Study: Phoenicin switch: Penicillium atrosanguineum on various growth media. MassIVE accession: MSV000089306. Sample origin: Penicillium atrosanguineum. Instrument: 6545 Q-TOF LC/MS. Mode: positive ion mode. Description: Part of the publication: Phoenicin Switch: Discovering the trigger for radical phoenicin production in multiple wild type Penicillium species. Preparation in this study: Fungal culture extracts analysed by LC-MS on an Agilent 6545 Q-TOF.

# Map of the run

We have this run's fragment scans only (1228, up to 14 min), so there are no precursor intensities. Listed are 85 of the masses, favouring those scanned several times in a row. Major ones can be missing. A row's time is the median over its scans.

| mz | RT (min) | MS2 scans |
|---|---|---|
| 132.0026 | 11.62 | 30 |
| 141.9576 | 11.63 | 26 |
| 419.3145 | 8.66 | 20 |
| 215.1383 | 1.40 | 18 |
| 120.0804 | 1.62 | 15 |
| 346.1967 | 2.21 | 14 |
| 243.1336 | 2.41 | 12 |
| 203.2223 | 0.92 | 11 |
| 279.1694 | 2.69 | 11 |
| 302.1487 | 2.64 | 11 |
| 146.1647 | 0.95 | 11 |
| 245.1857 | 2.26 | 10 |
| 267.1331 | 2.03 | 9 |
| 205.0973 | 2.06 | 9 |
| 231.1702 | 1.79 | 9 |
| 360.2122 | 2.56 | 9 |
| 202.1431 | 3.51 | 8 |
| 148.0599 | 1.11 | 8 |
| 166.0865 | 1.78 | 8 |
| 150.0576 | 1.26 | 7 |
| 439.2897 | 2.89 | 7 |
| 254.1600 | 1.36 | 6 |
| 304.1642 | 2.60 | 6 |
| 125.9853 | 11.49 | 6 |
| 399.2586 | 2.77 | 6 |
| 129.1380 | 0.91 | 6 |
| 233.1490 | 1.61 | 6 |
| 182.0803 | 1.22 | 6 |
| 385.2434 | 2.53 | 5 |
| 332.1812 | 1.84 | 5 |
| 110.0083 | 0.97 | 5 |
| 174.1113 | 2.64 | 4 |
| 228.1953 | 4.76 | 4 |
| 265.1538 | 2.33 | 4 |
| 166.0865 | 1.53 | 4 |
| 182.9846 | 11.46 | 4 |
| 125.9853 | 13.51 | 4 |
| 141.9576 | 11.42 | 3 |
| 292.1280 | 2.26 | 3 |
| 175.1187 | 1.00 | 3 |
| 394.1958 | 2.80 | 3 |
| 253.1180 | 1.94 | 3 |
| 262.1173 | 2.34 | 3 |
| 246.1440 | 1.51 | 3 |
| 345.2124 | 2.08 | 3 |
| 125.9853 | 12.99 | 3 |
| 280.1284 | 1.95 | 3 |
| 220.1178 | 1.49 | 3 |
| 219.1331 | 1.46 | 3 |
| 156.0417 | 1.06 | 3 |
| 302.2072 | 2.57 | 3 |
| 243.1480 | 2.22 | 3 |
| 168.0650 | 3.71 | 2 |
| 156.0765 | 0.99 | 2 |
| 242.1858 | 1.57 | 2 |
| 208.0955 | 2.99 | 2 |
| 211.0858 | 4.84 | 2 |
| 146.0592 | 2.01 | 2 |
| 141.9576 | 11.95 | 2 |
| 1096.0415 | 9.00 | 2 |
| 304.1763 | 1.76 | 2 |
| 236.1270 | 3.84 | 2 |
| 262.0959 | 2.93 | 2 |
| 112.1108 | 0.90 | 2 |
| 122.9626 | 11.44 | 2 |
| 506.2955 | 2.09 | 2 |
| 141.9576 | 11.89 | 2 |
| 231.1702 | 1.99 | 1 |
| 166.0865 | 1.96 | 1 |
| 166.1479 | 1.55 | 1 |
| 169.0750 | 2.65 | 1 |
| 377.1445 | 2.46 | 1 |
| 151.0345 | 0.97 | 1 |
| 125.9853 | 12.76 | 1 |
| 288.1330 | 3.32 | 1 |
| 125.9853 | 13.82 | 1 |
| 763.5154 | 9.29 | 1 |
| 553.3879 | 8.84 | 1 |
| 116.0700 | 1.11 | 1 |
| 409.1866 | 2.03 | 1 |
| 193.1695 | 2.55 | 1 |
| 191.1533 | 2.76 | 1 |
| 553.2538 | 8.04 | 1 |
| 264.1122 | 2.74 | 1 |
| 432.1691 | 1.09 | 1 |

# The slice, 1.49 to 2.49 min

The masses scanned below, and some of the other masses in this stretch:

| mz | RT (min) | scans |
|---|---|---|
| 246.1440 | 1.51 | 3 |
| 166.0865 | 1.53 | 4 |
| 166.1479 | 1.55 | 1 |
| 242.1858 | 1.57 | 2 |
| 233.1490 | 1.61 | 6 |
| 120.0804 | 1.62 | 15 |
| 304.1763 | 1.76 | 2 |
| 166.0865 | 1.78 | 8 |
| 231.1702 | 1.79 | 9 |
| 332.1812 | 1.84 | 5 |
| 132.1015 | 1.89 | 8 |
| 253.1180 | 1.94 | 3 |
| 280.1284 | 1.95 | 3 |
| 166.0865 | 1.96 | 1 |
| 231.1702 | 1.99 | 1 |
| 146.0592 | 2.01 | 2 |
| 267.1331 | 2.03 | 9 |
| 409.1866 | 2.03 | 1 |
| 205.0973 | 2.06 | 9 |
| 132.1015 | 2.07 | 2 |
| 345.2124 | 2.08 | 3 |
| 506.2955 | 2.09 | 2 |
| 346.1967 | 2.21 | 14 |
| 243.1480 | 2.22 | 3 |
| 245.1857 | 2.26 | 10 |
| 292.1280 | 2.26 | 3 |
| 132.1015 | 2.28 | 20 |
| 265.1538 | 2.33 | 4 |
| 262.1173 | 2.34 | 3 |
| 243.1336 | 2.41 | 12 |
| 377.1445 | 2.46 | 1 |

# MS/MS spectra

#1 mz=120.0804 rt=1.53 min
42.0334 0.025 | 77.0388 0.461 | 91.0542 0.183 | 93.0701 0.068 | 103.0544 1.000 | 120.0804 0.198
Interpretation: Composition C8H10N+; not identified further.
Assigned peaks:
  m/z 120.0804 C8H10N+ (precursor)
  m/z 103.0544 C8H7+
  m/z 93.0701 C7H9+
  m/z 91.0542 C7H7+
  m/z 77.0388 C6H5+

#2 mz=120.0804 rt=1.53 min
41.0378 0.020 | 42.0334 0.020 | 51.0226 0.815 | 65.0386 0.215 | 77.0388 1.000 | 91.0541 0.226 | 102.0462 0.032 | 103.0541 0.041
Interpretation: Composition C8H10N+; not identified further. Class: Benzene and substituted derivatives.
Assigned peaks:
  m/z 103.0541 C8H7+
  m/z 91.0541 C7H7+
  m/z 77.0388 C6H5+
  m/z 65.0386 C5H5+
  m/z 51.0226 C4H3+

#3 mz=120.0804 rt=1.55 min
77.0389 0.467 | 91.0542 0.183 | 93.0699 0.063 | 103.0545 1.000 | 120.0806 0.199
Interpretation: Composition C8H10N+; not identified further.
Assigned peaks:
  m/z 120.0806 C8H10N+ (precursor)
  m/z 103.0545 C8H7+
  m/z 93.0699 C7H9+
  m/z 91.0542 C7H7+
  m/z 77.0389 C6H5+

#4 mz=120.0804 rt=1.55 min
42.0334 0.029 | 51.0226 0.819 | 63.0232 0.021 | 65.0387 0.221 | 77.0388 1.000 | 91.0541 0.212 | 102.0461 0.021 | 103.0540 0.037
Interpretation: Composition C8H10N+; not identified further.
Assigned peaks:
  m/z 91.0541 C7H7+
  m/z 77.0388 C6H5+
  m/z 65.0387 C5H5+
  m/z 51.0226 C4H3+

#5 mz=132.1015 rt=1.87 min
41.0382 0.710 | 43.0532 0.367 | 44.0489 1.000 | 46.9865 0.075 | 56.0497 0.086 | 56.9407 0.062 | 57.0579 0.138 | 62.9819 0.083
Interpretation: Tentatively Leucine, CC(C)CC(N)C(=O)O or a related isomer (C6H13NO2, [M+H]+). Class: Carboxylic acids and derivatives.
Assigned peaks:
  m/z 56.0497 C3H6N+
  m/z 44.0489 C2H6N+
  m/z 43.0532 C3H7+
  m/z 41.0382 C3H5+

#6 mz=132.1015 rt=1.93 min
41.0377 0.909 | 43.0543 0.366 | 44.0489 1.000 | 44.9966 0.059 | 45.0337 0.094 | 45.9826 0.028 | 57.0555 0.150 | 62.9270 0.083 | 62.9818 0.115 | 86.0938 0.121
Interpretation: Likely Leucine, CC(C)CC(N)C(=O)O or a close isomer (C6H13NO2, [M+H]+). Class: Carboxylic acids and derivatives.
Assigned peaks:
  m/z 45.0337 C2H5O+
  m/z 44.9966 CHO2+
  m/z 44.0489 C2H6N+
  m/z 43.0543 C3H7+
  m/z 41.0377 C3H5+

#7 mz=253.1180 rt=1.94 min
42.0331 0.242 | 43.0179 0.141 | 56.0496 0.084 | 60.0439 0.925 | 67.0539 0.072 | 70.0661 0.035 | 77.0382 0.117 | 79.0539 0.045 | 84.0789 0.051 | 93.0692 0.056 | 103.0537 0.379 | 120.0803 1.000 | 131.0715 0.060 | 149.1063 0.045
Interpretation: Likely Ser-phe, NC(CO)C(=O)NC(Cc1ccccc1)C(=O)O or a close isomer (C12H16N2O4, [M+H]+).
Assigned peaks:
  m/z 149.1063 C9H13N2+
  m/z 120.0803 C8H10N+
  m/z 103.0537 C8H7+
  m/z 93.0692 C7H9+
  m/z 79.0539 C6H7+
  m/z 77.0382 C6H5+
  m/z 67.0539 C5H7+
  m/z 60.0439 C2H6NO+
  m/z 56.0496 C3H6N+
  m/z 43.0179 C2H3O+
  m/z 42.0331 C2H4N+

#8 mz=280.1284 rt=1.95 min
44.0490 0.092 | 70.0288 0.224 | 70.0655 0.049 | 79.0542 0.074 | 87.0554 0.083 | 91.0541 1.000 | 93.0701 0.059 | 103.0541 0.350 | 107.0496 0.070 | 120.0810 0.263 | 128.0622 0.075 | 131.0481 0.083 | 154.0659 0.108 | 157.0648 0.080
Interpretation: Likely asparaginyl-phenylalanine, NC(=O)CC(N)C(=O)NC(Cc1ccccc1)C(=O)O or a close isomer (C13H17N3O4, [M+H]+).
Assigned peaks:
  m/z 157.0648 C11H9O+
  m/z 154.0659 C11H8N+
  m/z 131.0481 C9H7O+
  m/z 120.0810 C8H10N+
  m/z 107.0496 C7H7O+
  m/z 103.0541 C8H7+
  m/z 93.0701 C7H9+
  m/z 91.0541 C7H7+
  m/z 87.0554 C3H7N2O+
  m/z 79.0542 C6H7+
  m/z 70.0655 C4H8N+
  m/z 70.0288 C3H4NO+
  m/z 44.0490 C2H6N+

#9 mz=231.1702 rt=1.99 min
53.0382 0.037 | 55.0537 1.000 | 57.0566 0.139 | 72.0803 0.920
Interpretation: Tentatively Valylleucine, CC(C)CC(NC(=O)C(N)C(C)C)C(=O)O or a related isomer (C11H22N2O3, [M+H]+). Class: Carboxylic acids and derivatives.
Assigned peaks:
  m/z 72.0803 C4H10N+
  m/z 55.0537 C4H7+

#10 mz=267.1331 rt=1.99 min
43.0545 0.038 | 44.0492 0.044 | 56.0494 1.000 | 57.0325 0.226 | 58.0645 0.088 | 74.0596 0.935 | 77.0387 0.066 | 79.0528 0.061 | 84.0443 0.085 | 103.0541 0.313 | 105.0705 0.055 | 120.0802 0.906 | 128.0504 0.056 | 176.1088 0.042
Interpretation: Likely H-Thr-Phe-OH, CC(O)C(N)C(=O)NC(Cc1ccccc1)C(=O)O or a close isomer (C13H18N2O4, [M+H]+).
Assigned peaks:
  m/z 128.0504 C9H6N+
  m/z 120.0802 C8H10N+
  m/z 105.0705 C8H9+
  m/z 103.0541 C8H7+
  m/z 84.0443 C4H6NO+
  m/z 77.0387 C6H5+
  m/z 74.0596 C3H8NO+
  m/z 58.0645 C3H8N+
  m/z 57.0325 C3H5O+
  m/z 56.0494 C3H6N+
  m/z 44.0492 C2H6N+

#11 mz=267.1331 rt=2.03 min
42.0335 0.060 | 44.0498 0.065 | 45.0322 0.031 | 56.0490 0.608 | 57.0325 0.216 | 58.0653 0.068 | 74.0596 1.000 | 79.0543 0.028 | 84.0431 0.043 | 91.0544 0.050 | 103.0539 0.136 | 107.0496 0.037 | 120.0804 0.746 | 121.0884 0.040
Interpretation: Likely H-Thr-Phe-OH, CC(O)C(N)C(=O)NC(Cc1ccccc1)C(=O)O or a close isomer (C13H18N2O4, [M+H]+). Class: Carboxylic acids and derivatives.
Assigned peaks:
  m/z 120.0804 C8H10N+
  m/z 103.0539 C8H7+
  m/z 91.0544 C7H7+
  m/z 74.0596 C3H8NO+
  m/z 58.0653 C3H8N+
  m/z 57.0325 C3H5O+
  m/z 56.0490 C3H6N+
  m/z 44.0498 C2H6N+
  m/z 42.0335 C2H4N+

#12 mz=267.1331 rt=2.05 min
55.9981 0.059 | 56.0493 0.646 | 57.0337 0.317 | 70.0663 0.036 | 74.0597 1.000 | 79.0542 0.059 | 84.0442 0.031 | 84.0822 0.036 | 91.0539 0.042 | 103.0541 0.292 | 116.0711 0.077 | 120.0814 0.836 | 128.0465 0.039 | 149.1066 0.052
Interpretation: Likely H-Thr-Phe-OH, CC(O)C(N)C(=O)NC(Cc1ccccc1)C(=O)O or a close isomer (C13H18N2O4, [M+H]+). Class: Carboxylic acids and derivatives.
Assigned peaks:
  m/z 149.1066 C9H13N2+
  m/z 120.0814 C8H10N+
  m/z 116.0711 C5H10NO2+
  m/z 103.0541 C8H7+
  m/z 91.0539 C7H7+
  m/z 79.0542 C6H7+
  m/z 74.0597 C3H8NO+
  m/z 57.0337 C3H5O+
  m/z 56.0493 C3H6N+

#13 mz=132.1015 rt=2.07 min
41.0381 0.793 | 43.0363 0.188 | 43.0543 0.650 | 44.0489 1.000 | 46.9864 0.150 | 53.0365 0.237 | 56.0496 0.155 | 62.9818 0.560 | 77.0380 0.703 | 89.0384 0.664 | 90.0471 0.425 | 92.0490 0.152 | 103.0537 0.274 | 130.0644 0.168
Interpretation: Composition C6H14NO2+; not identified further. A better scan would help confirm this. Much of the strong signal is not assigned to this ion.

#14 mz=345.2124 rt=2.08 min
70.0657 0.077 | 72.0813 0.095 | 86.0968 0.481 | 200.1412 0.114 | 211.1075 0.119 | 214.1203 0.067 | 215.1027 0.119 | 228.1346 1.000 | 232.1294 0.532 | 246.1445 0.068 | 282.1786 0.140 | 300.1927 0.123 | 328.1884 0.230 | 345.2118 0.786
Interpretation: Tentatively Ile-Asn-Val, CCC(C)C(N)C(=O)NC(CC(N)=O)C(=O)NC(C(=O)O)C(C)C or a related isomer (C15H28N4O5, [M+H]+).
Ranked candidates for C15H28N4O5 [M+H]+:
  0.38 Ile-Asn-Val, CCC(C)C(N)C(=O)NC(CC(N)=O)C(=O)NC(C(=O)O)C(C)C
  0.07 Leu-Asn-Val, CC(C)CC(N)C(=O)NC(CC(N)=O)C(=O)NC(C(=O)O)C(C)C
  0.55 not listed
Assigned peaks:
  m/z 345.2118 C15H29N4O5+ (precursor)
  m/z 328.1884 C15H26N3O5+
  m/z 300.1927 C14H26N3O4+
  m/z 246.1445 C10H20N3O4+
  m/z 232.1294 C9H18N3O4+
  m/z 228.1346 C10H18N3O3+
  m/z 215.1027 C9H15N2O4+
  m/z 211.1075 C10H15N2O3+
  m/z 86.0968 C5H12N+
  m/z 72.0813 C4H10N+
  m/z 70.0657 C4H8N+

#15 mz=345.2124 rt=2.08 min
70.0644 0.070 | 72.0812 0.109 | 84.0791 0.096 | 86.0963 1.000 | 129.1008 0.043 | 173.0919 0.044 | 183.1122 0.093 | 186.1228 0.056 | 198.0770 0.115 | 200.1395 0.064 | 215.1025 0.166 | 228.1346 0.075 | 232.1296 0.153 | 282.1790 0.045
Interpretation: Tentatively Ile-Asn-Val, CCC(C)C(N)C(=O)NC(CC(N)=O)C(=O)NC(C(=O)O)C(C)C or a related isomer (C15H28N4O5, [M+H]+). Class: Polypeptides.
Ranked candidates for C15H28N4O5 [M+H]+:
  0.38 Ile-Asn-Val, CCC(C)C(N)C(=O)NC(CC(N)=O)C(=O)NC(C(=O)O)C(C)C
  0.07 Leu-Asn-Val, CC(C)CC(N)C(=O)NC(CC(N)=O)C(=O)NC(C(=O)O)C(C)C
  0.55 not listed
Assigned peaks:
  m/z 282.1790 C14H24N3O3+
  m/z 232.1296 C9H18N3O4+
  m/z 228.1346 C10H18N3O3+
  m/z 215.1025 C9H15N2O4+
  m/z 200.1395 C9H18N3O2+
  m/z 198.0770 C9H12NO4+
  m/z 186.1228 C8H16N3O2+
  m/z 183.1122 C9H15N2O2+
  m/z 173.0919 C7H13N2O3+
  m/z 86.0963 C5H12N+
  m/z 72.0812 C4H10N+
  m/z 70.0644 C4H8N+

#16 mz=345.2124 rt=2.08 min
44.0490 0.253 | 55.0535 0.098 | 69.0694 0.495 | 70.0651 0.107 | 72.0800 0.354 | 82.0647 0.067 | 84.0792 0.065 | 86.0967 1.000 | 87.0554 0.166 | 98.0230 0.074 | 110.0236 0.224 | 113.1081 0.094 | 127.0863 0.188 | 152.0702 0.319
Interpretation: Best ion formula, uncertain: C15H29N4O5+.
Ranked candidates for C15H28N4O5 [M+H]+:
  0.16 Ile-Asn-Val, CCC(C)C(N)C(=O)NC(CC(N)=O)C(=O)NC(C(=O)O)C(C)C
  0.12 Leu-Asn-Val, CC(C)CC(N)C(=O)NC(CC(N)=O)C(=O)NC(C(=O)O)C(C)C
  0.06 Val-Asn-Ile, CCC(C)C(NC(=O)C(CC(N)=O)NC(=O)C(N)C(C)C)C(=O)O
  0.03 Asn-Val-Ile, CCC(C)C(NC(=O)C(NC(=O)C(N)CC(N)=O)C(C)C)C(=O)O
  0.63 not listed
Assigned peaks:
  m/z 152.0702 C8H10NO2+
  m/z 127.0863 C6H11N2O+
  m/z 113.1081 C6H13N2+
  m/z 110.0236 C5H4NO2+
  m/z 98.0230 C4H4NO2+
  m/z 87.0554 C3H7N2O+
  m/z 86.0967 C5H12N+
  m/z 82.0647 C5H8N+
  m/z 72.0800 C4H10N+
  m/z 70.0651 C4H8N+
  m/z 69.0694 C5H9+
  m/z 55.0535 C4H7+
  m/z 44.0490 C2H6N+

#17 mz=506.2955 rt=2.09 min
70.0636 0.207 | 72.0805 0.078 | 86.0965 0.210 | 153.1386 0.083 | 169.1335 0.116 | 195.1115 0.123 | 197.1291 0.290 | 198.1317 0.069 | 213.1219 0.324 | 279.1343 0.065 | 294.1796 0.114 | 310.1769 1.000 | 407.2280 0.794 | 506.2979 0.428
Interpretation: Ion C25H40N5O6+, likely [M+H]+ of C25H39N5O6; structure open. A better scan would help confirm this.
Ranked candidates for C25H39N5O6 [M+H]+:
  0.18 CC(C)C(N)C(=O)N1CCCC1C(=O)N1CCCC1C(=O)N1CCCC1C(=O)N1CCCC1C(=O)O (in silico)
  0.82 not listed
Assigned peaks:
  m/z 506.2979 C25H40N5O6+ (precursor)
  m/z 407.2280 C20H31N4O5+
  m/z 310.1769 C15H24N3O4+
  m/z 294.1796 C15H24N3O3+
  m/z 279.1343 C14H19N2O4+
  m/z 197.1291 C10H17N2O2+
  m/z 169.1335 C9H17N2O+
  m/z 153.1386 C9H17N2+
  m/z 86.0965 C5H12N+
  m/z 72.0805 C4H10N+

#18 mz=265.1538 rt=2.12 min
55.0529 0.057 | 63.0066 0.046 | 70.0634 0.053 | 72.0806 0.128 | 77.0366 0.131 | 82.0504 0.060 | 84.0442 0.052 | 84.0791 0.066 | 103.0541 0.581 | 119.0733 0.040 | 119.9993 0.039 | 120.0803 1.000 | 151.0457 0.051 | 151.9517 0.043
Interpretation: Tentatively Phenylalanylvaline, CC(C)C(NC(=O)C(N)Cc1ccccc1)C(=O)O or a related isomer (C14H20N2O3, [M+H]+). Class: Carboxylic acids and derivatives.
Assigned peaks:
  m/z 120.0803 C8H10N+
  m/z 103.0541 C8H7+
  m/z 84.0442 C4H6NO+
  m/z 72.0806 C4H10N+
  m/z 63.0066 CH3O3+

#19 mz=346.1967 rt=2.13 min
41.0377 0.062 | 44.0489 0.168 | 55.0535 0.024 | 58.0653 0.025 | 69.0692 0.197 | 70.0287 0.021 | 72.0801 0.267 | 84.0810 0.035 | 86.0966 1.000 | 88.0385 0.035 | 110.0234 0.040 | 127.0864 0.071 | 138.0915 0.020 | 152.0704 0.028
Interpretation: Tentatively Ile-Asp-Val, CCC(C)C(N)C(=O)NC(CC(=O)O)C(=O)NC(C(=O)O)C(C)C or a related isomer (C15H27N3O6, [M+H]+). Class: Polypeptides.
Assigned peaks:
  m/z 127.0864 C6H11N2O+
  m/z 110.0234 C5H4NO2+
  m/z 86.0966 C5H12N+
  m/z 72.0801 C4H10N+
  m/z 69.0692 C5H9+
  m/z 44.0489 C2H6N+
  m/z 41.0377 C3H5+

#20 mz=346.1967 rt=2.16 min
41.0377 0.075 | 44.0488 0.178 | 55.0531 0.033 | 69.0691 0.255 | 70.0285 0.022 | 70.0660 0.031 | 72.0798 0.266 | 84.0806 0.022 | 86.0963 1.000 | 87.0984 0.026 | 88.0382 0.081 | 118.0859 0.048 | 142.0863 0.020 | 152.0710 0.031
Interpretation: Tentatively Ile-Asp-Val, CCC(C)C(N)C(=O)NC(CC(=O)O)C(=O)NC(C(=O)O)C(C)C or a related isomer (C15H27N3O6, [M+H]+). Class: Polypeptides.
Assigned peaks:
  m/z 118.0859 C5H12NO2+
  m/z 88.0382 C3H6NO2+
  m/z 86.0963 C5H12N+
  m/z 72.0798 C4H10N+
  m/z 69.0691 C5H9+
  m/z 44.0488 C2H6N+
  m/z 41.0377 C3H5+

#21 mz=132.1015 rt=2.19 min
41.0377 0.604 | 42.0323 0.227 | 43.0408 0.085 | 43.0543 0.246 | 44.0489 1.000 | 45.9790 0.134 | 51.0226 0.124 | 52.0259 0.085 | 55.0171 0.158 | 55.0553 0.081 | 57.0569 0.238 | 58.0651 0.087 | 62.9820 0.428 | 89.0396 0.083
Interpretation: Tentatively Leucine, CC(C)CC(N)C(=O)O or a related isomer (C6H13NO2, [M+H]+). Class: Carboxylic acids and derivatives.
Assigned peaks:
  m/z 58.0651 C3H8N+
  m/z 55.0171 C3H3O+
  m/z 51.0226 C4H3+
  m/z 44.0489 C2H6N+
  m/z 43.0543 C3H7+
  m/z 41.0377 C3H5+

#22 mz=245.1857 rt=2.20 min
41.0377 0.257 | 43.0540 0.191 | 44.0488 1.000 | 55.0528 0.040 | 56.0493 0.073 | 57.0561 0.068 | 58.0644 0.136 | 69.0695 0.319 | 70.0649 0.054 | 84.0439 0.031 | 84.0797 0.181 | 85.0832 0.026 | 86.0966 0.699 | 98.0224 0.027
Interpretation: Ion C12H25N2O3+, likely [M+H]+ of C12H24N2O3; structure open. Class: Carboxylic acids and derivatives.
Assigned peaks:
  m/z 86.0966 C5H12N+
  m/z 84.0797 C5H10N+
  m/z 70.0649 C4H8N+
  m/z 69.0695 C5H9+
  m/z 58.0644 C3H8N+
  m/z 56.0493 C3H6N+
  m/z 44.0488 C2H6N+
  m/z 43.0540 C3H7+
  m/z 41.0377 C3H5+

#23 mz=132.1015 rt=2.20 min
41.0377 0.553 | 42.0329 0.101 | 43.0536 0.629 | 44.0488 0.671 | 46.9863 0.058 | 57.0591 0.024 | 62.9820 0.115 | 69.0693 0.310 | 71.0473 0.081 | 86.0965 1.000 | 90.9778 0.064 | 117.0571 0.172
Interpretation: Composition C6H14NO2+; not identified further. Class: Carboxylic acids and derivatives.
Assigned peaks:
  m/z 86.0965 C5H12N+
  m/z 69.0693 C5H9+
  m/z 44.0488 C2H6N+
  m/z 43.0536 C3H7+
  m/z 42.0329 C2H4N+
  m/z 41.0377 C3H5+

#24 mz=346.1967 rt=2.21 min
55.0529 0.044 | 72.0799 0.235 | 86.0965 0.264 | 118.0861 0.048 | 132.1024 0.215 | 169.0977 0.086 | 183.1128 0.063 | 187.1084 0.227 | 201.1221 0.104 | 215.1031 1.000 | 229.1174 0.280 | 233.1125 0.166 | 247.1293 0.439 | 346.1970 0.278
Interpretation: Ion C15H28N3O6+, likely [M+H]+ of C15H27N3O6; structure open.
Assigned peaks:
  m/z 346.1970 C15H28N3O6+ (precursor)
  m/z 247.1293 C10H19N2O5+
  m/z 233.1125 C9H17N2O5+
  m/z 229.1174 C10H17N2O4+
  m/z 215.1031 C9H15N2O4+
  m/z 201.1221 C9H17N2O3+
  m/z 187.1084 C8H15N2O3+
  m/z 183.1128 C9H15N2O2+
  m/z 169.0977 C8H13N2O2+
  m/z 132.1024 C6H14NO2+
  m/z 118.0861 C5H12NO2+
  m/z 86.0965 C5H12N+
  m/z 72.0799 C4H10N+

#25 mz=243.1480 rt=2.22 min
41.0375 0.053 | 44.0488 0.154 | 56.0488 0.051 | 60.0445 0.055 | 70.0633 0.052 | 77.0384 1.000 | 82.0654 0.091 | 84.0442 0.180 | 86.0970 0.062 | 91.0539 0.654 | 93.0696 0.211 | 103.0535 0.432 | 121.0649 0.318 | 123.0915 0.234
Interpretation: Best ion formula, uncertain: C15H19N2O+. A better scan would help confirm this.
Assigned peaks:
  m/z 123.0915 C7H11N2+
  m/z 121.0649 C8H9O+
  m/z 103.0535 C8H7+
  m/z 93.0696 C7H9+
  m/z 91.0539 C7H7+
  m/z 86.0970 C5H12N+
  m/z 84.0442 C4H6NO+
  m/z 82.0654 C5H8N+
  m/z 77.0384 C6H5+
  m/z 60.0445 C2H6NO+
  m/z 56.0488 C3H6N+
  m/z 44.0488 C2H6N+
  m/z 41.0375 C3H5+

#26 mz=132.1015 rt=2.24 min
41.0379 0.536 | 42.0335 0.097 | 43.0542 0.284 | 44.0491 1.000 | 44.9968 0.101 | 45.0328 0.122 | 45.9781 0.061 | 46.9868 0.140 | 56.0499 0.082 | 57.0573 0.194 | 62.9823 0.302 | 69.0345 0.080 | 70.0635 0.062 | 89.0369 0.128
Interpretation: Tentatively Leucine, CC(C)CC(N)C(=O)O or a related isomer (C6H13NO2, [M+H]+).
Assigned peaks:
  m/z 69.0345 C4H5O+
  m/z 56.0499 C3H6N+
  m/z 45.0328 C2H5O+
  m/z 44.9968 CHO2+
  m/z 44.0491 C2H6N+
  m/z 43.0542 C3H7+
  m/z 42.0335 C2H4N+
  m/z 41.0379 C3H5+

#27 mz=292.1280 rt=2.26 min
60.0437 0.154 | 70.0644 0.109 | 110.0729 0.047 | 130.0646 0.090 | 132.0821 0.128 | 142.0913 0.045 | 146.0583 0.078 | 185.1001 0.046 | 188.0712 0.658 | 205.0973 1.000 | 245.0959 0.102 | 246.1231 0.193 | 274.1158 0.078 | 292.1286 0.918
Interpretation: Likely NC(CO)C(=O)NC(Cc1c[nH]c2ccccc12)C(=O)O or a close isomer (C14H17N3O4, [M+H]+).
Assigned peaks:
  m/z 292.1286 C14H18N3O4+ (precursor)
  m/z 246.1231 C13H16N3O2+
  m/z 205.0973 C11H13N2O2+
  m/z 188.0712 C11H10NO2+
  m/z 130.0646 C9H8N+
  m/z 70.0644 C4H8N+
  m/z 60.0437 C2H6NO+

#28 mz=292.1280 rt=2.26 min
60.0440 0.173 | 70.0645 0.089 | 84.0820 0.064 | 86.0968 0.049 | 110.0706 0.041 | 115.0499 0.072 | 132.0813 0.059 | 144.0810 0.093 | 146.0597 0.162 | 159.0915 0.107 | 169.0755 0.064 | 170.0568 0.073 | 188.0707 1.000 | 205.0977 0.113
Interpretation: Likely NC(CO)C(=O)NC(Cc1c[nH]c2ccccc12)C(=O)O or a close isomer (C14H17N3O4, [M+H]+). Class: Carboxylic acids and derivatives.
Assigned peaks:
  m/z 205.0977 C11H13N2O2+
  m/z 188.0707 C11H10NO2+
  m/z 169.0755 C11H9N2+
  m/z 159.0915 C10H11N2+
  m/z 146.0597 C9H8NO+
  m/z 144.0810 C10H10N+
  m/z 132.0813 C9H10N+
  m/z 115.0499 C4H7N2O2+
  m/z 110.0706 C5H8N3+
  m/z 86.0968 C5H12N+
  m/z 70.0645 C4H8N+
  m/z 60.0440 C2H6NO+

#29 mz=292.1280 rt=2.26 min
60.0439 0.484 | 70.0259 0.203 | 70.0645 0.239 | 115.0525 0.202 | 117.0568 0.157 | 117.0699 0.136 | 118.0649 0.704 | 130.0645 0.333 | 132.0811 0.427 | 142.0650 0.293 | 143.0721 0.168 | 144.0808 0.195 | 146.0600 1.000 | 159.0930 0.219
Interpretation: Likely NC(CO)C(=O)NC(Cc1c[nH]c2ccccc12)C(=O)O or a close isomer (C14H17N3O4, [M+H]+). Class: Carboxylic acids and derivatives.
Assigned peaks:
  m/z 146.0600 C9H8NO+
  m/z 144.0808 C10H10N+
  m/z 143.0721 C10H9N+•
  m/z 142.0650 C10H8N+
  m/z 132.0811 C9H10N+
  m/z 130.0645 C9H8N+
  m/z 118.0649 C8H8N+
  m/z 117.0699 C9H9+
  m/z 117.0568 C8H7N+•
  m/z 70.0645 C4H8N+
  m/z 60.0439 C2H6NO+

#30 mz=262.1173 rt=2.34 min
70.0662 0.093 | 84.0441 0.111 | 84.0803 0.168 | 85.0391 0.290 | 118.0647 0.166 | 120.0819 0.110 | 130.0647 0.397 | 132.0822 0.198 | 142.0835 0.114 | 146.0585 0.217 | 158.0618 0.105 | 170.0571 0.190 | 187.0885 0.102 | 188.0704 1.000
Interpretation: Tentatively Glycyl-tryptophan, NCC(=O)NC(Cc1c[nH]c2ccccc12)C(=O)O or a related isomer (C13H15N3O3, [M+H]+). Class: Carboxylic acids and derivatives.
Assigned peaks:
  m/z 188.0704 C11H10NO2+
  m/z 130.0647 C9H8N+
  m/z 118.0647 C8H8N+
  m/z 85.0391 C3H5N2O+
  m/z 84.0803 C5H10N+
  m/z 84.0441 C4H6NO+

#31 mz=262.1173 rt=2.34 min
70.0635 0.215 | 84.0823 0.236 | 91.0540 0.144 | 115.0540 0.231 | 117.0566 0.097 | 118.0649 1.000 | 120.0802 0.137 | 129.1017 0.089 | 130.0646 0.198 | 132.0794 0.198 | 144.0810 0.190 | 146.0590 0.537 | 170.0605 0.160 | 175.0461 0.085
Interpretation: Tentatively Glycyl-tryptophan, NCC(=O)NC(Cc1c[nH]c2ccccc12)C(=O)O or a related isomer (C13H15N3O3, [M+H]+). Class: Carboxylic acids and derivatives.
Assigned peaks:
  m/z 170.0605 C11H8NO+
  m/z 146.0590 C9H8NO+
  m/z 144.0810 C10H10N+
  m/z 130.0646 C9H8N+
  m/z 120.0802 C8H10N+
  m/z 118.0649 C8H8N+
  m/z 115.0540 C9H7+
  m/z 91.0540 C7H7+

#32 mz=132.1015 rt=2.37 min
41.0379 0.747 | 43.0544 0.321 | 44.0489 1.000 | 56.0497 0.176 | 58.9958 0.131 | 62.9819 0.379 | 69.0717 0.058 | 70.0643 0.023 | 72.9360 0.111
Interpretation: Tentatively Leucine, CC(C)CC(N)C(=O)O or a related isomer (C6H13NO2, [M+H]+). Class: Carboxylic acids and derivatives.
Assigned peaks:
  m/z 56.0497 C3H6N+
  m/z 44.0489 C2H6N+
  m/z 43.0544 C3H7+
  m/z 41.0379 C3H5+

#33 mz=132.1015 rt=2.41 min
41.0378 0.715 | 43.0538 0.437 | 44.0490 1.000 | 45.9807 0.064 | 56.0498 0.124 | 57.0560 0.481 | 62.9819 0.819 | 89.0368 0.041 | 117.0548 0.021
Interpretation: Tentatively Leucine, CC(C)CC(N)C(=O)O or a related isomer (C6H13NO2, [M+H]+).
Assigned peaks:
  m/z 56.0498 C3H6N+
  m/z 44.0490 C2H6N+
  m/z 43.0538 C3H7+
  m/z 41.0378 C3H5+

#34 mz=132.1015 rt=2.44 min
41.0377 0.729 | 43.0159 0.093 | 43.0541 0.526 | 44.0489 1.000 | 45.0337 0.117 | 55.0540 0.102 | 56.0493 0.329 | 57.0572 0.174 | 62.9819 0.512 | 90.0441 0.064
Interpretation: Tentatively Leucine, CC(C)CC(N)C(=O)O or a related isomer (C6H13NO2, [M+H]+). Class: Carboxylic acids and derivatives.
Assigned peaks:
  m/z 56.0493 C3H6N+
  m/z 55.0540 C4H7+
  m/z 45.0337 C2H5O+
  m/z 44.0489 C2H6N+
  m/z 43.0541 C3H7+
  m/z 41.0377 C3H5+

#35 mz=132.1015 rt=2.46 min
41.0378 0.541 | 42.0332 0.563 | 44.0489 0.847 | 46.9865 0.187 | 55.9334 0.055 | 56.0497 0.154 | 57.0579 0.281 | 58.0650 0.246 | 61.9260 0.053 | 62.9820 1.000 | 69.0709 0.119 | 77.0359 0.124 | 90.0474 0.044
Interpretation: Tentatively Leucine, CC(C)CC(N)C(=O)O or a related isomer (C6H13NO2, [M+H]+). Class: Carboxylic acids and derivatives.
Assigned peaks:
  m/z 69.0709 C5H9+
  m/z 58.0650 C3H8N+
  m/z 56.0497 C3H6N+
  m/z 44.0489 C2H6N+
  m/z 42.0332 C2H4N+
  m/z 41.0378 C3H5+

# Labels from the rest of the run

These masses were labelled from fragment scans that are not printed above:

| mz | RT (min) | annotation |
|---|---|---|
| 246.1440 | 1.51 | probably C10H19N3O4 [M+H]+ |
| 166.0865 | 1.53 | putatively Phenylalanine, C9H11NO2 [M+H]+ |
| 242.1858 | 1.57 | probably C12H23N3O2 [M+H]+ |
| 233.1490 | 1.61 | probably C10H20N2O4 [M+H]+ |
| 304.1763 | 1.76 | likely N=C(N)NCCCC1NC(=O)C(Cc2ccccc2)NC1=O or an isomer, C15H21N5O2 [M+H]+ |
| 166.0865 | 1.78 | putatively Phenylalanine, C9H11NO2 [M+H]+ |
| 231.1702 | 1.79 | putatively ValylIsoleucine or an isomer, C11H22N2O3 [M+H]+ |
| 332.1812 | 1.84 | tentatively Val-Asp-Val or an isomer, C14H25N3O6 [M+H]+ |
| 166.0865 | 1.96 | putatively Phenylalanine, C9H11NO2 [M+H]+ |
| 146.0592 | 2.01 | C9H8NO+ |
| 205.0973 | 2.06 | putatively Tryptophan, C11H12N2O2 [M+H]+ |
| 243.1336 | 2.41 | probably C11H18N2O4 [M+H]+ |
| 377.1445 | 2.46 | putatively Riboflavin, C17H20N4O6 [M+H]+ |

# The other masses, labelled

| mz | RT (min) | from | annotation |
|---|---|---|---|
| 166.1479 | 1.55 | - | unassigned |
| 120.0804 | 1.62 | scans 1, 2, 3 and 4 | C8H10N+ |
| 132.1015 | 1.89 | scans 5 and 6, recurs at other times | likely Leucine or an isomer, C6H13NO2 [M+H]+ (perhaps background, or a peak's tail) |
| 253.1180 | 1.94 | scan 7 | likely Ser-phe or an isomer, C12H16N2O4 [M+H]+ |
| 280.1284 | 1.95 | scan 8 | likely asparaginyl-phenylalanine or an isomer, C13H17N3O4 [M+H]+ |
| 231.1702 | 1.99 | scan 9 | tentatively Valylleucine or an isomer, C11H22N2O3 [M+H]+ |
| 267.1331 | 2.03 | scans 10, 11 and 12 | likely H-Thr-Phe-OH or an isomer, C13H18N2O4 [M+H]+ |
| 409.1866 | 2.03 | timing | probably [2M+H]+ of the molecule that gives 205.0973 (putatively Tryptophan) |
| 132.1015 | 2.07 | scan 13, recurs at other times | probably C6H14NO2+ (the spectrum may be mixed) (perhaps background, or a peak's tail) |
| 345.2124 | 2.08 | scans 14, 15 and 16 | tentatively Ile-Asn-Val or an isomer, C15H28N4O5 [M+H]+ |
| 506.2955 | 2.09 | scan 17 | probably C25H39N5O6 [M+H]+ |
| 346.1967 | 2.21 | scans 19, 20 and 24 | tentatively Ile-Asp-Val or an isomer, C15H27N3O6 [M+H]+ |
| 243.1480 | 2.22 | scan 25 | tentatively C15H19N2O+ |
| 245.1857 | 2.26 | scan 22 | probably C12H24N2O3 [M+H]+ |
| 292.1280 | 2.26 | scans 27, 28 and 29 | likely NC(CO)C(=O)NC(Cc1c[nH]c2ccccc12)C(=O)O or an isomer, C14H17N3O4 [M+H]+ |
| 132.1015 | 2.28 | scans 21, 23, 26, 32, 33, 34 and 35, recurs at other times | tentatively Leucine or an isomer, C6H13NO2 [M+H]+ (perhaps background, or a peak's tail) |
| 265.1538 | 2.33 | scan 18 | tentatively Phenylalanylvaline or an isomer, C14H20N2O3 [M+H]+ |
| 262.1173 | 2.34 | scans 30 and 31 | tentatively Glycyl-tryptophan or an isomer, C13H15N3O3 [M+H]+ |

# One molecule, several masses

- At 2.06 min, 2 masses probably come from one molecule, putatively Tryptophan (C11H12N2O2): 205.0973 [M+H]+ and 409.1866 [2M+H]+.